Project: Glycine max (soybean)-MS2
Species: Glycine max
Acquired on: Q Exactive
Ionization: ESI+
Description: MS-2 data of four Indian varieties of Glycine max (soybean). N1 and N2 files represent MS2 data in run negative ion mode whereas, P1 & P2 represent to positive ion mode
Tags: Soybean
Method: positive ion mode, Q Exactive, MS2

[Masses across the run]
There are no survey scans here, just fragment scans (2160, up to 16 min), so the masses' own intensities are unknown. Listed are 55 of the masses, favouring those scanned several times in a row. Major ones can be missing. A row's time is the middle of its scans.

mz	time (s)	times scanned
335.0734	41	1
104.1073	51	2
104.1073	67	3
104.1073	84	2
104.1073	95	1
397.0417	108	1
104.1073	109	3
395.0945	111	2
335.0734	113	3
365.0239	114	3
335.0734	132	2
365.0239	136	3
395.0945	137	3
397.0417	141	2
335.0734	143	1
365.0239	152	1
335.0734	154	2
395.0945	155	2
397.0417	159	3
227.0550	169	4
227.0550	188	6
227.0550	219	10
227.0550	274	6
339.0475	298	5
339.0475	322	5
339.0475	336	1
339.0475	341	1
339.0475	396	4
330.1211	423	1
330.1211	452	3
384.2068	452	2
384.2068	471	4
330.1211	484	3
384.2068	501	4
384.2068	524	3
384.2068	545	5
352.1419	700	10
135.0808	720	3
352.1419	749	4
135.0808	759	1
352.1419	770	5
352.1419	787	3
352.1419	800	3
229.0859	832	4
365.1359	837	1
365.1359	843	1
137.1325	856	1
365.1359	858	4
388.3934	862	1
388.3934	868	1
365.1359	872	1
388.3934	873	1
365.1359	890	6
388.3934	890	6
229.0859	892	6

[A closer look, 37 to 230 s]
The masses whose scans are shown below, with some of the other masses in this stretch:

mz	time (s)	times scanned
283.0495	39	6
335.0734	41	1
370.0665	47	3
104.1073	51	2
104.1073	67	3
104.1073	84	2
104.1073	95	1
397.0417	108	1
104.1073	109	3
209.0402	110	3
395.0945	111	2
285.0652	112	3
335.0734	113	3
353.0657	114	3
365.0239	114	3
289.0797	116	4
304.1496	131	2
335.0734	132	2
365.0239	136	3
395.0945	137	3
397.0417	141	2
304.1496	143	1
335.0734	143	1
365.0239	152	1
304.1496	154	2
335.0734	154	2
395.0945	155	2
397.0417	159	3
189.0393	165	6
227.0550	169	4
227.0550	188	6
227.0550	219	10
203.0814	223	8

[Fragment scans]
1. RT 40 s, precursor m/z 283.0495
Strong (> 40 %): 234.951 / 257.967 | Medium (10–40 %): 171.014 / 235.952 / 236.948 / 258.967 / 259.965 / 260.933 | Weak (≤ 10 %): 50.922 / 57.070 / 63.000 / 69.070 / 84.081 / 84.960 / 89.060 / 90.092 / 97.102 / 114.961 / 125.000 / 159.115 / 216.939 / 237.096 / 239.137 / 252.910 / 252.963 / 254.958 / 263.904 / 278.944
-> Reads as inorganic or metal-containing ion. Estimated probability 0.80.

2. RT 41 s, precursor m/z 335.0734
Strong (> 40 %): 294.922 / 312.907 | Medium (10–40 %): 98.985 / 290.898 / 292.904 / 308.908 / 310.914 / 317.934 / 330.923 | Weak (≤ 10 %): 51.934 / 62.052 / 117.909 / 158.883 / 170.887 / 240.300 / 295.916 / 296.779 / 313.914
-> Reads as inorganic or metal-containing ion. Estimated probability 0.80.

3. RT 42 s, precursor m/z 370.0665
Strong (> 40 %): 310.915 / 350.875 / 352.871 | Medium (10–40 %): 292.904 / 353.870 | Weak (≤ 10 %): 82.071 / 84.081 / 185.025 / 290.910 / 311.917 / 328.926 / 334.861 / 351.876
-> Reads as inorganic or metal-containing ion. Estimated probability 0.80.

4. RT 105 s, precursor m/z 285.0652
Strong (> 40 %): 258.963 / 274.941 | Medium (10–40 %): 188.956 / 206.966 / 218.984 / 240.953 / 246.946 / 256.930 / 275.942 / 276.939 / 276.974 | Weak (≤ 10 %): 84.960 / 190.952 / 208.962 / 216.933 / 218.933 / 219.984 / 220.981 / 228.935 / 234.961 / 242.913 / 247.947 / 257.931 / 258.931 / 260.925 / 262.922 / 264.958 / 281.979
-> Reads as metal adduct ion. Estimated probability 0.63.

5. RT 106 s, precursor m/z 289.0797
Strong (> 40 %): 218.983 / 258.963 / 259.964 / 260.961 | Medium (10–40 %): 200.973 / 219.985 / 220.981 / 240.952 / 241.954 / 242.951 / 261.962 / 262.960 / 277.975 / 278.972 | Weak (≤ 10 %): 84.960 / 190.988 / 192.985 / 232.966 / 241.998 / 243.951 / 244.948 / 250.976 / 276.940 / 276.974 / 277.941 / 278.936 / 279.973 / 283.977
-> Reads as calcium adduct ion (CaC9H19N3O3S+). Estimated probability 0.53.

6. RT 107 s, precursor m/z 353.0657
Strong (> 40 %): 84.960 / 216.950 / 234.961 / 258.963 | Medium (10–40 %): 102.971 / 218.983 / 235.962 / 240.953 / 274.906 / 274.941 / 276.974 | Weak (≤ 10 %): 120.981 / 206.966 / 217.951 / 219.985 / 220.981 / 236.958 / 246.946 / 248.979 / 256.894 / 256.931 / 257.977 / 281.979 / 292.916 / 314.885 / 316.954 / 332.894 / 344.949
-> Reads as inorganic or metal-containing ion. Estimated probability 0.80.

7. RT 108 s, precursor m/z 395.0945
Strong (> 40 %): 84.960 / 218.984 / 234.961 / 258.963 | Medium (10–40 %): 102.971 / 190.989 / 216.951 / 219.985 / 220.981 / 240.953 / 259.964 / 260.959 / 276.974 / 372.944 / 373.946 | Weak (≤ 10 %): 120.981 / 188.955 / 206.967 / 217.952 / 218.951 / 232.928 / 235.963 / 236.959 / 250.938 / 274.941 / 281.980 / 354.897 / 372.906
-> Reads as metal adduct ion. Estimated probability 0.56.

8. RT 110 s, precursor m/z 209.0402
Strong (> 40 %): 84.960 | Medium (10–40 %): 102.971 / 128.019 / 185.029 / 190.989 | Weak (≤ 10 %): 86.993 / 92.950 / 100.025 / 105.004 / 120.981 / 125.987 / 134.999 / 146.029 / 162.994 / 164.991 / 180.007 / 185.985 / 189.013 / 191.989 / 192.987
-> Reads as inorganic or metal-containing ion. This scan alone may not settle the call. Estimated probability 0.78.

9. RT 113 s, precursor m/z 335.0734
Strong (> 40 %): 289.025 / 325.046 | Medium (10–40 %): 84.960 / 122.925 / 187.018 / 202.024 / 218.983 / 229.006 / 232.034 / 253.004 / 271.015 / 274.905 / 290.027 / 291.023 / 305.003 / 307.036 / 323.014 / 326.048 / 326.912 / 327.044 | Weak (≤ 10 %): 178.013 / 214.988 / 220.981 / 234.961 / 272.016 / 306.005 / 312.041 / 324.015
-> Best ion formula, uncertain: C9H20O11P+. This scan alone may not settle the call. Some main peaks are unassigned, so the spectrum may be mixed.

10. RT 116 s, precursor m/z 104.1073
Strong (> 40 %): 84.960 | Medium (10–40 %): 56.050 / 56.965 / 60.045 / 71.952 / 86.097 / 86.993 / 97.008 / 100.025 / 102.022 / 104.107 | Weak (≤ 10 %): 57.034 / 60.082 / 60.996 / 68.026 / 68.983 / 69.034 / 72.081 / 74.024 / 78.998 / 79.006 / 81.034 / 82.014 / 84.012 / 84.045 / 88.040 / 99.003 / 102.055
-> Ion formula C5H14NO+; adduct and structure open. This scan alone may not settle the call. Some main peaks are unassigned, so the spectrum may be mixed.

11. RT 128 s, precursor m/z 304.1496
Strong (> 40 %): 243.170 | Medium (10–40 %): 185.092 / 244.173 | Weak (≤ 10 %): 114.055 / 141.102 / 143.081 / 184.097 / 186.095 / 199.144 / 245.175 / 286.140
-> Ion formula C12H22N3O6+; adduct and structure open. This scan alone may not settle the call. Some main peaks are unassigned, so the spectrum may be mixed.

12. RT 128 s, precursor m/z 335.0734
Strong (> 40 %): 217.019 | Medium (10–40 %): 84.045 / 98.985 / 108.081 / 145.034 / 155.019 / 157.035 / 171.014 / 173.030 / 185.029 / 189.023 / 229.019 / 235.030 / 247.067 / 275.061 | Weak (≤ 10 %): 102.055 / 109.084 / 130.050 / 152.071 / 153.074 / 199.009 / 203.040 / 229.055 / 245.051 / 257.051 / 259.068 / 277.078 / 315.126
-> Best ion formula, uncertain: C9H20O11P+. This scan alone may not settle the call.

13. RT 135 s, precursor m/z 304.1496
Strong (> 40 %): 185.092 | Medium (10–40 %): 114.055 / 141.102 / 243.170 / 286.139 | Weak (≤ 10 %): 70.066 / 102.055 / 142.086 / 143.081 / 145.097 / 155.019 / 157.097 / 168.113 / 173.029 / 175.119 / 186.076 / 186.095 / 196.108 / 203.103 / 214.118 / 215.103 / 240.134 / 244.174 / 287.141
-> [M+H]+ of C12H21N3O6, probably Nicotianamine, NC(CCNC(CCN1CCC1C(=O)O)C(=O)O)C(=O)O. Estimated probability 0.74. Likely class: Carboxylic acids and derivatives.
Structure candidates for C12H21N3O6 [M+H]+, most likely first: 74% Nicotianamine, NC(CCNC(CCN1CCC1C(=O)O)C(=O)O)C(=O)O | 26% none of these
Peak formulas, by exact mass: 286.139 C12H20N3O5+ | 240.134 C11H18N3O3+ | 203.103 C8H15N2O4+ | 186.076 C8H12NO4+ from *C(CCN1CCC1C(=O)O)C(=O)O | 185.092 C8H13N2O3+ | 168.113 C8H14N3O+ | 157.097 C7H13N2O2+ | 142.086 C7H12NO2+ | 141.102 C7H13N2O+ | 114.055 C5H8NO2+ from *CN1CCC1C(=O)O

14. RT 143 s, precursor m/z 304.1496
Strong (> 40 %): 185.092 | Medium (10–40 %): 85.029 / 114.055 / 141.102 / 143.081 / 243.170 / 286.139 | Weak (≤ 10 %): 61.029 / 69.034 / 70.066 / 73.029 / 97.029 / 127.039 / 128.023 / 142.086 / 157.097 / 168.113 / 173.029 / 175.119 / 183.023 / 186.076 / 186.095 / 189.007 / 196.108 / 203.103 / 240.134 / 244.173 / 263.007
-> Tentatively Nicotianamine, NC(CCNC(CCN1CCC1C(=O)O)C(=O)O)C(=O)O or a related isomer (C12H21N3O6, [M+H]+). Estimated probability 0.52. Likely class: Carboxylic acids and derivatives.
Structure candidates for C12H21N3O6 [M+H]+, most likely first: 37% Nicotianamine, NC(CCNC(CCN1CCC1C(=O)O)C(=O)O)C(=O)O | 63% none of these
Peak formulas, by exact mass: 286.139 C12H20N3O5+ | 240.134 C11H18N3O3+ | 203.103 C8H15N2O4+ | 196.108 C9H14N3O2+ | 186.076 C8H12NO4+ | 185.092 C8H13N2O3+ | 168.113 C8H14N3O+ | 157.097 C7H13N2O2+ | 143.081 C6H11N2O2+ | 142.086 C7H12NO2+ | 141.102 C7H13N2O+ | 127.039 C6H7O3+ | 114.055 C5H8NO2+ | 97.029 C5H5O2+ | 85.029 C4H5O2+ | 73.029 C3H5O2+ | 70.066 C4H8N+ | 69.034 C4H5O+ | 61.029 C2H5O2+

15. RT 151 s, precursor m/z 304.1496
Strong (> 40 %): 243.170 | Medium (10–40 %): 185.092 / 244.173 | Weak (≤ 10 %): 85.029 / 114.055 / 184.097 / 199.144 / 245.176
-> Ion formula C12H22N3O6+; adduct and structure open. This scan alone may not settle the call. Some main peaks are unassigned, so the spectrum may be mixed.

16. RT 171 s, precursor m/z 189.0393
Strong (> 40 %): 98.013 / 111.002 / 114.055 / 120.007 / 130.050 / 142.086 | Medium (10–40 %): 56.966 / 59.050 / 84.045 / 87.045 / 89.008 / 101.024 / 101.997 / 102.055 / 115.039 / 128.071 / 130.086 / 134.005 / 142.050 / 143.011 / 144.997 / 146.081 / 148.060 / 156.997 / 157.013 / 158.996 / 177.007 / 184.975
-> Best ion formula, uncertain: C7H9O6+. This spectrum alone may not be enough to confirm it. Some main peaks are unassigned, so the spectrum may be mixed.

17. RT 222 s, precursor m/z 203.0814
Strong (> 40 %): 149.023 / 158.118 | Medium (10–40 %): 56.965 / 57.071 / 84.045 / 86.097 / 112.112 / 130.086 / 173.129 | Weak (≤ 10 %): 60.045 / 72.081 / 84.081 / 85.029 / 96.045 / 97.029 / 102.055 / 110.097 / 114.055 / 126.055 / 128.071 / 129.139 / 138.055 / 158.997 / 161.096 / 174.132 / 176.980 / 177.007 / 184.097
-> Best ion formula, uncertain: C11H11N2O2+. This scan alone may not settle the call. Some main peaks are unassigned, so the spectrum may be mixed.

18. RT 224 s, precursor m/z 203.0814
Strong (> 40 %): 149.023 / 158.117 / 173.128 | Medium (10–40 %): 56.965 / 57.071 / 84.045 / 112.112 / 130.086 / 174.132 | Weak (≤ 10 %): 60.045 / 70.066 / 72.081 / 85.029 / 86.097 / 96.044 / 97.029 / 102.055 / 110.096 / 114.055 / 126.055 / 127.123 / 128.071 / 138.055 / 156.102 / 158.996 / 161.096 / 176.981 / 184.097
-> Best ion formula, uncertain: C11H11N2O2+. This scan alone may not settle the call. Some main peaks are unassigned, so the spectrum may be mixed.

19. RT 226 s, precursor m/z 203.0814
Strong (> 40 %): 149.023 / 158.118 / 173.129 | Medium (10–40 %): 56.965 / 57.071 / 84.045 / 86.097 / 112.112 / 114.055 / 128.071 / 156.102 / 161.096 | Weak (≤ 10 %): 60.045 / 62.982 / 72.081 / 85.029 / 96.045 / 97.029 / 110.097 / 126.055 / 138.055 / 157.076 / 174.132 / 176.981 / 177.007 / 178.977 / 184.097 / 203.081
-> Best ion formula, uncertain: C11H11N2O2+. This scan alone may not settle the call. Some main peaks are unassigned, so the spectrum may be mixed.

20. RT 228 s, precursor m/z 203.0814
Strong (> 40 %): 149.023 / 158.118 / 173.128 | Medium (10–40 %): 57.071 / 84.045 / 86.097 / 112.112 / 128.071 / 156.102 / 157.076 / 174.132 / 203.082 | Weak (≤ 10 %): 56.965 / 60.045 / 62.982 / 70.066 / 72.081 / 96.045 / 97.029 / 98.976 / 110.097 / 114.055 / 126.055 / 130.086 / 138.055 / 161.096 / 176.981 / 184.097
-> Best ion formula, uncertain: C11H11N2O2+. This scan alone may not settle the call. Some main peaks are unassigned, so the spectrum may be mixed.

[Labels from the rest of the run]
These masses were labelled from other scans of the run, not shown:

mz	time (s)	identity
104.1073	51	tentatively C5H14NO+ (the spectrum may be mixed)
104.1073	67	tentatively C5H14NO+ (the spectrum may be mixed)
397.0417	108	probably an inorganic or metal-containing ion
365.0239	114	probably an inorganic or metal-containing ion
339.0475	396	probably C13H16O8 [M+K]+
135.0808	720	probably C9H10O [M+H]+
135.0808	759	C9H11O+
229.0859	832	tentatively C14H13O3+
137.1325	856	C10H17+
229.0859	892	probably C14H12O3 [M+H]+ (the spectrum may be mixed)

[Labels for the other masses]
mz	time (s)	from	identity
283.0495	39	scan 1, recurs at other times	probably an inorganic or metal-containing ion (perhaps background, or a peak's tail)
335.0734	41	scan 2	probably an inorganic or metal-containing ion
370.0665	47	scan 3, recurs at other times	probably an inorganic or metal-containing ion (perhaps background, or a peak's tail)
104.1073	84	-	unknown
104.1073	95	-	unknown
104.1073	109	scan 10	probably C5H14NO+ (the spectrum may be mixed)
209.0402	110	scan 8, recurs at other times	probably an inorganic or metal-containing ion (perhaps background, or a peak's tail)
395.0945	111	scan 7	probably a metal adduct ion
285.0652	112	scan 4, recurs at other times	probably a metal adduct ion (perhaps background, or a peak's tail)
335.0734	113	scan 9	tentatively C9H20O11P+ (the spectrum may be mixed)
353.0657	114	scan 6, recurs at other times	probably an inorganic or metal-containing ion (perhaps background, or a peak's tail)
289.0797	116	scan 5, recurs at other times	probably a calcium adduct ion (perhaps background, or a peak's tail)
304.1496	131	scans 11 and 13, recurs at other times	likely Nicotianamine, C12H21N3O6 [M+H]+ (perhaps background, or a peak's tail)
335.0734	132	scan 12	tentatively C9H20O11P+
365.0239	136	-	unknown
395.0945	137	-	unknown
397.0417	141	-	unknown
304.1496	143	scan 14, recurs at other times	tentatively Nicotianamine or an isomer, C12H21N3O6 [M+H]+ (perhaps background, or a peak's tail)
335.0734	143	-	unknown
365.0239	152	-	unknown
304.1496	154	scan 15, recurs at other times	probably C12H22N3O6+ (the spectrum may be mixed) (perhaps background, or a peak's tail)
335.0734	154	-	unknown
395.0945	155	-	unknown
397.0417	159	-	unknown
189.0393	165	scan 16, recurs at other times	tentatively C7H9O6+ (the spectrum may be mixed) (perhaps background, or a peak's tail)
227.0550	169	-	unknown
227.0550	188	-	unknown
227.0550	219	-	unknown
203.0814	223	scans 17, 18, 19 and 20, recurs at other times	tentatively C11H11N2O2+ (the spectrum may be mixed) (perhaps background, or a peak's tail)
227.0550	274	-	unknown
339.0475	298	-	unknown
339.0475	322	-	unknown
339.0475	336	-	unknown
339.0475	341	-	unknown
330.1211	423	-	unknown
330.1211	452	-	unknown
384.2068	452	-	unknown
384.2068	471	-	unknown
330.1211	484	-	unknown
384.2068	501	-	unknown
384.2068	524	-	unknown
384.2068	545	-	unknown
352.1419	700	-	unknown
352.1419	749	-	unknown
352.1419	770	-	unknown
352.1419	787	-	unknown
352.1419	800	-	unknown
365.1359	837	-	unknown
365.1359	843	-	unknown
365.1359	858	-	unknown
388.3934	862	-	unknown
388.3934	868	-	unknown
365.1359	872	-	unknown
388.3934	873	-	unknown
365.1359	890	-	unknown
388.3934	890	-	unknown